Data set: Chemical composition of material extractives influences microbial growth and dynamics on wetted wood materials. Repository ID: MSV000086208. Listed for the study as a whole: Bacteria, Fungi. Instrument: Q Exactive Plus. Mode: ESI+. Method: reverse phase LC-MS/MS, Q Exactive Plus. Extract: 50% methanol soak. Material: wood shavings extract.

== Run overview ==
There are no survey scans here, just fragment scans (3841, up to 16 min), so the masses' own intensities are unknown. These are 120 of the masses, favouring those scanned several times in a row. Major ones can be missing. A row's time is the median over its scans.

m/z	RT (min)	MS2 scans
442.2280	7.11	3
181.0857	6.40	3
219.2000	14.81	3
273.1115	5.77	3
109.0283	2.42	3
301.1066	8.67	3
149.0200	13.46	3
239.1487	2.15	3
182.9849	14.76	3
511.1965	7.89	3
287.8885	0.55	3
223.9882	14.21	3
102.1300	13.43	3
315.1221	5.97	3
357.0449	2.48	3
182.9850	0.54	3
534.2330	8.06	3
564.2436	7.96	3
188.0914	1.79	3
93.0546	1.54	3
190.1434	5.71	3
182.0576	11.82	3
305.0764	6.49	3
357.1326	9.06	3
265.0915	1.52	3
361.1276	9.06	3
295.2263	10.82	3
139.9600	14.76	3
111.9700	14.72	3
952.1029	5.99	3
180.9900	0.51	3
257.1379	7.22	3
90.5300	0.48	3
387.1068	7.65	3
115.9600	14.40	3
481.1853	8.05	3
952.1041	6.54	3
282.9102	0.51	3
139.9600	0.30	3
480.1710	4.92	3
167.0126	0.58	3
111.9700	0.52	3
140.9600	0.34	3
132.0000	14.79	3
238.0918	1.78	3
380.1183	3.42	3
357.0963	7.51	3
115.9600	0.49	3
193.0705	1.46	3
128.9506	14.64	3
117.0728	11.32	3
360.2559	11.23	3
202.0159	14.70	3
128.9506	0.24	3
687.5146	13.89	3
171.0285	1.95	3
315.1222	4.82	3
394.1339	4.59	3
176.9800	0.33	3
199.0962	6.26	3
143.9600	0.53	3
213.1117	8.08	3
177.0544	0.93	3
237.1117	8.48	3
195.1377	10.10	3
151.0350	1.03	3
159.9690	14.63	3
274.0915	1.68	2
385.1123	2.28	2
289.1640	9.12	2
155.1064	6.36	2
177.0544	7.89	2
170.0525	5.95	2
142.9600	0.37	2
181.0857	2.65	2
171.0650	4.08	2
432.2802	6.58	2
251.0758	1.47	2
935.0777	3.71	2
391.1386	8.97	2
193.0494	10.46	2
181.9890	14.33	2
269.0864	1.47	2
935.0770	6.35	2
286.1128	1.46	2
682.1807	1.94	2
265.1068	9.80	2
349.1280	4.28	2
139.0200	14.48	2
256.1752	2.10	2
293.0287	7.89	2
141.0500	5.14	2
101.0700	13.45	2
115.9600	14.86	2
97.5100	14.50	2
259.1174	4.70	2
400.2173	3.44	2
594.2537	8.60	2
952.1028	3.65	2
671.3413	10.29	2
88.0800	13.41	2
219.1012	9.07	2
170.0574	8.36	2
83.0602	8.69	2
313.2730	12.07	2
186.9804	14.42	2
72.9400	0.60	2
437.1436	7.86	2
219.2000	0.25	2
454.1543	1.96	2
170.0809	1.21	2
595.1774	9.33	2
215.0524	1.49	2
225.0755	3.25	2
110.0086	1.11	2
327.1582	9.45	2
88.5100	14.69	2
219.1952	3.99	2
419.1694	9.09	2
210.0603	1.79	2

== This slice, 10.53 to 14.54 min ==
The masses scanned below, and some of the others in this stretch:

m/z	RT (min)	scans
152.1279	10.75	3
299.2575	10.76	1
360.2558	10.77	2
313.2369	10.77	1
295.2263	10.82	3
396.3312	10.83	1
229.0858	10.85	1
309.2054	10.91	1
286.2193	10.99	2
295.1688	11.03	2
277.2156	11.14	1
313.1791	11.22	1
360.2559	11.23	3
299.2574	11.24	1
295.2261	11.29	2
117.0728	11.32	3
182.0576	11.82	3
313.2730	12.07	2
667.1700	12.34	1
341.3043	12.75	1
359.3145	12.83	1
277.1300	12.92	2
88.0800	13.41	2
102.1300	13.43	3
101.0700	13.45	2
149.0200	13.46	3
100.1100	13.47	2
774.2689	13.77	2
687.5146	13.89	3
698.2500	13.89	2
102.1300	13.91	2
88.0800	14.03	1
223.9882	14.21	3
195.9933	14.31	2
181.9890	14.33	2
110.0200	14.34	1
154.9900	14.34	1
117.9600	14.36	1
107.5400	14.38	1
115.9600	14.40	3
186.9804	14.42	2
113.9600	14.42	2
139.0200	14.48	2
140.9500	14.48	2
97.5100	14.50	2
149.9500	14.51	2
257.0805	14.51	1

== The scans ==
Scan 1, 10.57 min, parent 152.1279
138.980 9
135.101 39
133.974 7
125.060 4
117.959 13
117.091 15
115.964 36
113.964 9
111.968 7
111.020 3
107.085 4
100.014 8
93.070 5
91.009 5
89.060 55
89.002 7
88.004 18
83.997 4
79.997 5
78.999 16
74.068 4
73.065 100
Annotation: Tentatively 2-(2-Ethoxyethoxy)ethanol, CCOCCOCCO (C6H14O3, [M+NH4]+). Estimated probability 0.58. Class: Organooxygen compounds.
Peak formulas, by exact mass:
- 135.101 = C6H15O3+ (loss of NH3)
- 117.091 = C6H13O2+ (loss of H2O + NH3)
- 89.060 = C4H9O2+
- 73.065 = C4H9O+
Candidates for C6H14O3 [M+NH4]+, with the chance of each:
- 0.58 2-(2-Ethoxyethoxy)ethanol, CCOCCOCCO
- 0.42 none of these

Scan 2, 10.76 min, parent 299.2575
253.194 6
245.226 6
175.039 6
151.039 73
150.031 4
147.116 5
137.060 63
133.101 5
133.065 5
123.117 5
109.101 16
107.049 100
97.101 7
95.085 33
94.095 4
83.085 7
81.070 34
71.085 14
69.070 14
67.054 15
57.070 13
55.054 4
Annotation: Likely formula C18H34O3 ([M+H]+, ion C18H35O3+). Estimated probability 0.77.
Peak formulas, by exact mass:
- 245.226 = C18H29+ (loss of 3 H2O)
- 147.116 = C11H15+
- 133.101 = C10H13+
- 123.117 = C9H15+
- 109.101 = C8H13+
- 107.049 = C7H7O+
- 97.101 = C7H13+
- 95.085 = C7H11+
- 83.085 = C6H11+
- 81.070 = C6H9+
- 71.085 = C5H11+
- 69.070 = C5H9+
- 67.054 = C5H7+
- 57.070 = C4H9+

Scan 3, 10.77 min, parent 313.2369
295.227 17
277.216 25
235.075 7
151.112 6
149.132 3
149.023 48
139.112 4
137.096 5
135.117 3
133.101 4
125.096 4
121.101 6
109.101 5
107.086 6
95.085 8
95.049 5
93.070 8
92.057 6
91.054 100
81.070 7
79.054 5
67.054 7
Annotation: The ion is C18H33O4+. Estimated probability 1.00.
Peak formulas, by exact mass:
- 295.227 = C18H31O3+ (loss of H2O)
- 277.216 = C18H29O2+ (loss of 2 H2O)
- 151.112 = C10H15O+
- 139.112 = C9H15O+
- 137.096 = C9H13O+
- 121.101 = C9H13+
- 109.101 = C8H13+
- 107.086 = C8H11+
- 95.085 = C7H11+
- 95.049 = C6H7O+
- 93.070 = C7H9+
- 91.054 = C7H7+
- 81.070 = C6H9+
- 79.054 = C6H7+
- 67.054 = C5H7+

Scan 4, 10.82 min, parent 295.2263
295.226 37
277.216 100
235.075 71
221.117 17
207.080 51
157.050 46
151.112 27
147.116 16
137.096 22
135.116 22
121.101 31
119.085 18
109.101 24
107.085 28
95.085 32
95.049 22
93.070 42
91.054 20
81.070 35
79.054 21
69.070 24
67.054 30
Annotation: The ion is C18H31O3+. Estimated probability 1.00.
Peak formulas, by exact mass:
- 295.226 = precursor
- 277.216 = C18H29O2+ (loss of H2O)
- 151.112 = C10H15O+
- 147.116 = C11H15+
- 137.096 = C9H13O+
- 135.116 = C10H15+
- 121.101 = C9H13+
- 119.085 = C9H11+
- 109.101 = C8H13+
- 107.085 = C8H11+
- 95.085 = C7H11+
- 95.049 = C6H7O+
- 93.070 = C7H9+
- 91.054 = C7H7+
- 81.070 = C6H9+
- 79.054 = C6H7+
- 69.070 = C5H9+
- 67.054 = C5H7+

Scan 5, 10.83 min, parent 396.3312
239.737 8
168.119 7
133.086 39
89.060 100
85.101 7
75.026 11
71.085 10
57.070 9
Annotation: Likely formula C20H42O6 ([M+NH4]+, ion C20H46NO6+). Estimated probability 0.94. Class: Organooxygen compounds.
Peak formulas, by exact mass:
- 133.086 = C6H13O3+
- 89.060 = C4H9O2+
- 85.101 = C6H13+
- 71.085 = C5H11+
- 57.070 = C4H9+
Candidates for C20H42O6 [M+NH4]+, with the chance of each:
- 0.14 2-[2-[2-[2-(2-decoxyethoxy)ethoxy]ethoxy]ethoxy]ethanol, CCCCCCCCCCOCCOCCOCCOCCOCCO
- 0.13 CCCCCCCCC(C)OCCOCCOCCOCCOCCO
- 0.04 CCCCCCC(C)CCOCCOCCOCCOCCOCCO
- 0.03 CCCCCCCC(CC)OCCOCCOCCOCCOCCO
- 0.66 none of these

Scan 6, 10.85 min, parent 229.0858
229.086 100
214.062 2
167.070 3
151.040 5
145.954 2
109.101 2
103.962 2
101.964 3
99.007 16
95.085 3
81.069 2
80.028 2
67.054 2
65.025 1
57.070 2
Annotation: The ion is C14H13O3+. Estimated probability 0.93. Class: Benzene and substituted derivatives.
Peak formulas, by exact mass:
- 229.086 = precursor
- 214.062 = C13H10O3+•
- 151.040 = C8H7O3+ (loss of C6H6)
- 99.007 = C4H3O3+
- 81.069 = C6H9+
- 67.054 = C5H7+

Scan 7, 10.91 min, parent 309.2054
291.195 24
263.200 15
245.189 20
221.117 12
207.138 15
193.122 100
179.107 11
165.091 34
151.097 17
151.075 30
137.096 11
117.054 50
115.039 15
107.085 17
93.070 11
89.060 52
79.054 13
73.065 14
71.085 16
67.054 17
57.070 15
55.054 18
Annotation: The ion is C18H29O4+. Estimated probability 0.98.
Peak formulas, by exact mass:
- 291.195 = C18H27O3+ (loss of H2O)
- 263.200 = C17H27O2+ (loss of CH2O2)
- 245.189 = C17H25O+ (loss of CH2O2 + H2O)
- 221.117 = C13H17O3+ (loss of C5H12O)
- 207.138 = C13H19O2+
- 193.122 = C12H17O2+
- 179.107 = C11H15O2+
- 165.091 = C10H13O2+
- 151.097 = C6H15O4+
- 151.075 = C9H11O2+
- 137.096 = C9H13O+
- 117.054 = C5H9O3+
- 115.039 = C5H7O3+
- 107.085 = C8H11+
- 93.070 = C7H9+
- 79.054 = C6H7+
- 73.065 = C4H9O+
- 71.085 = C5H11+
- 67.054 = C5H7+
- 57.070 = C4H9+
- 55.054 = C4H7+

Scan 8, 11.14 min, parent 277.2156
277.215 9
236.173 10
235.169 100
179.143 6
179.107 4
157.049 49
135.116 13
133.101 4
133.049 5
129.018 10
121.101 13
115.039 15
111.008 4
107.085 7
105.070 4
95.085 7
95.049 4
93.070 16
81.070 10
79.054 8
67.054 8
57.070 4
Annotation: The ion is C18H29O2+. Estimated probability 1.00.
Peak formulas, by exact mass:
- 277.215 = precursor
- 235.169 = C15H23O2+ (loss of C3H6)
- 179.143 = C12H19O+ (loss of C6H10O)
- 179.107 = C11H15O2+ (loss of C7H14)
- 135.116 = C10H15+
- 133.101 = C10H13+
- 121.101 = C9H13+
- 107.085 = C8H11+
- 95.085 = C7H11+
- 95.049 = C6H7O+
- 93.070 = C7H9+
- 81.070 = C6H9+
- 79.054 = C6H7+
- 67.054 = C5H7+

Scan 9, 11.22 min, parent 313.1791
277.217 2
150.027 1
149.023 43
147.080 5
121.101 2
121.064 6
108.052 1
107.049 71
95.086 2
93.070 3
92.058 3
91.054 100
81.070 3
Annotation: Best ion formula, uncertain: C20H25O3+. Estimated probability 0.85.
Peak formulas, by exact mass:
- 149.023 = C8H5O3+
- 147.080 = C10H11O+
- 121.064 = C8H9O+
- 107.049 = C7H7O+
- 91.054 = C7H7+

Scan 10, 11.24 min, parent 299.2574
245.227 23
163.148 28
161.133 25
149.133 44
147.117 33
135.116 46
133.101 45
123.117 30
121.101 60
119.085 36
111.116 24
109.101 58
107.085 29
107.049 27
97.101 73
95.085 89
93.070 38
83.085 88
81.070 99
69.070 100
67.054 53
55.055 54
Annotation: The ion is C18H35O3+. Estimated probability 1.00.
Peak formulas, by exact mass:
- 245.227 = C18H29+ (loss of 3 H2O)
- 163.148 = C12H19+
- 161.133 = C12H17+
- 149.133 = C11H17+
- 147.117 = C11H15+
- 135.116 = C10H15+
- 133.101 = C10H13+
- 123.117 = C9H15+
- 121.101 = C9H13+
- 119.085 = C9H11+
- 111.116 = C8H15+
- 109.101 = C8H13+
- 107.085 = C8H11+
- 107.049 = C7H7O+
- 97.101 = C7H13+
- 95.085 = C7H11+
- 93.070 = C7H9+
- 83.085 = C6H11+
- 81.070 = C6H9+
- 69.070 = C5H9+
- 67.054 = C5H7+
- 55.055 = C4H7+

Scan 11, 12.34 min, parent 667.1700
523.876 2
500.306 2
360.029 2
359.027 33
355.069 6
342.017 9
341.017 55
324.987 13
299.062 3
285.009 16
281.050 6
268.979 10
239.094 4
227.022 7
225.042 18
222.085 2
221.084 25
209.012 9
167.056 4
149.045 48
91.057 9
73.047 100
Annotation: Reads as siloxane background ion. Estimated probability 0.95.

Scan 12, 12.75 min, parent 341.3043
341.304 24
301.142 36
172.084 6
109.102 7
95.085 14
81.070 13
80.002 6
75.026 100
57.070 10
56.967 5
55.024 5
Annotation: The ion is C21H41O3+. A better scan would help confirm this. Some main peaks are unassigned, so the spectrum may be mixed.

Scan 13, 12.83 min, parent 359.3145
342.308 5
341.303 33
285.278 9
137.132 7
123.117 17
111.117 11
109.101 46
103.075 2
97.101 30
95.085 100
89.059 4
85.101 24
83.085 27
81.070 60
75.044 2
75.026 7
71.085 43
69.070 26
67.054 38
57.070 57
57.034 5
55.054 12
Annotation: [M+H]+ of MG 18:0, C21H42O4; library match, given at the level the spectrum supports. The spectrum gives chain length, not branching or attachment site. Class: monoacylglycerol.
Peak formulas, by exact mass:
- 341.303 = C21H41O3+ (loss of H2O)
- 285.278 = C18H37O2+ (loss of C3H6O2)
- 137.132 = C10H17+
- 123.117 = C9H15+
- 111.117 = C8H15+
- 109.101 = C8H13+
- 103.075 = C5H11O2+
- 97.101 = C7H13+
- 95.085 = C7H11+
- 85.101 = C6H13+
- 83.085 = C6H11+
- 81.070 = C6H9+
- 75.044 = C3H7O2+
- 71.085 = C5H11+
- 69.070 = C5H9+
- 67.054 = C5H7+
- 57.070 = C4H9+
- 57.034 = C3H5O+
- 55.054 = C4H7+

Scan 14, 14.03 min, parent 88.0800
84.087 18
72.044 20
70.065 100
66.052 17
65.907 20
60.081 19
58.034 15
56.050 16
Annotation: Formula: undetermined. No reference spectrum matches.

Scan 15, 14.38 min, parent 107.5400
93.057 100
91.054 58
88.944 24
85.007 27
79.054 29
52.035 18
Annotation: Formula: undetermined. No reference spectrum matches.

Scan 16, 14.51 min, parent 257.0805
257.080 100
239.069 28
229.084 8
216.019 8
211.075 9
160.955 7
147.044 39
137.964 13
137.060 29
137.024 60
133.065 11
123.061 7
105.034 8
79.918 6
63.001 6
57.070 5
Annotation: Likely formula C15H12O4 ([M+H]+, ion C15H13O4+). Estimated probability 0.81.
Peak formulas, by exact mass:
- 257.080 = precursor
- 239.069 = C15H11O3+ (loss of H2O)
- 229.084 = C14H13O3+ (loss of CO)
- 211.075 = C14H11O2+ (loss of CH2O2)
- 147.044 = C9H7O2+
- 137.060 = C8H9O2+
- 137.024 = C7H5O3+
- 133.065 = C9H9O+
- 105.034 = C7H5O+
Candidates for C15H12O4 [M+H]+, with the chance of each:
- 0.19 isoliquiritigenin, O=C(C=Cc1ccc(O)cc1)c1ccc(O)cc1O
- 0.11 Liquiritigenin, O=C1CC(c2ccc(O)cc2)Oc2cc(O)ccc21
- 0.08 O=C1C(=C2C=CC(O)=CC2)COc2cc(O)ccc21
- 0.04 2-Dehydro-O-desmethylangolensin, C=C(C(=O)c1ccc(O)cc1O)c1ccc(O)cc1
- 0.58 none of these

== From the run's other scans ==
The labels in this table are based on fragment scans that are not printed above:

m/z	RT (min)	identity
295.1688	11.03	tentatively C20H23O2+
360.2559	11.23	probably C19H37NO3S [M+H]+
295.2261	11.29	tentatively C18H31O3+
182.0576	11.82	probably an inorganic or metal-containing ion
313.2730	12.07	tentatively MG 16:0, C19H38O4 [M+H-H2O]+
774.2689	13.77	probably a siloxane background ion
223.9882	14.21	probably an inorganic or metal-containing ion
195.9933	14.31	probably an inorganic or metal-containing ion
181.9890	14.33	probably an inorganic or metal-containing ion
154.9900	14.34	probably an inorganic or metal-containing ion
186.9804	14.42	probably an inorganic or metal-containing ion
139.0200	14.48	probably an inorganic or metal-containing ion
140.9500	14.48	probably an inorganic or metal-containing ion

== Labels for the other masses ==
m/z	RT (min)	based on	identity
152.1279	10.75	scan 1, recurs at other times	tentatively 2-(2-Ethoxyethoxy)ethanol, C6H14O3 [M+NH4]+, usually a lab contaminant (perhaps background, or a peak's tail)
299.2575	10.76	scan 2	probably C18H34O3 [M+H]+
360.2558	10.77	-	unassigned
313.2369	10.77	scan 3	C18H33O4+
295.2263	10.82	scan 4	C18H31O3+
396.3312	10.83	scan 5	probably C20H42O6 [M+NH4]+
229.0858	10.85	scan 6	C14H13O3+
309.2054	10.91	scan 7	C18H29O4+
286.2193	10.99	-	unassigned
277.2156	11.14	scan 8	C18H29O2+
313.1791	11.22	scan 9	tentatively C20H25O3+
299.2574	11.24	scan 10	C18H35O3+
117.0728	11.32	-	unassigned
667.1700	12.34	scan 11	probably a siloxane background ion
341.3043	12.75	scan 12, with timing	probably [M+H-H2O]+ of the molecule that gives 359.3145 (putatively MG 18:0)
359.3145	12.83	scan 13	putatively MG 18:0, C21H42O4 [M+H]+
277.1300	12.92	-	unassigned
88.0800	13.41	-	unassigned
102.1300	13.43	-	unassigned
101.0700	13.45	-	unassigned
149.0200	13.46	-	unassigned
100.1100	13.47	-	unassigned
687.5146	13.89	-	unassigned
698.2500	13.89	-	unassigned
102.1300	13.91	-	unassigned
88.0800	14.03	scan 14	unassigned
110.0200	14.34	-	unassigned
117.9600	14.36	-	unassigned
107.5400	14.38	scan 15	unassigned
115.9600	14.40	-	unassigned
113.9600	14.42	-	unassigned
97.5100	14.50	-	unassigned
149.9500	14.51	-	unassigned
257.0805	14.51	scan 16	probably C15H12O4 [M+H]+

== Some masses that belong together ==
- At 12.83 min, 2 masses probably come from one molecule, putatively MG 18:0 (C21H42O4): 359.3145 [M+H]+ and 341.3043 [M+H-H2O]+.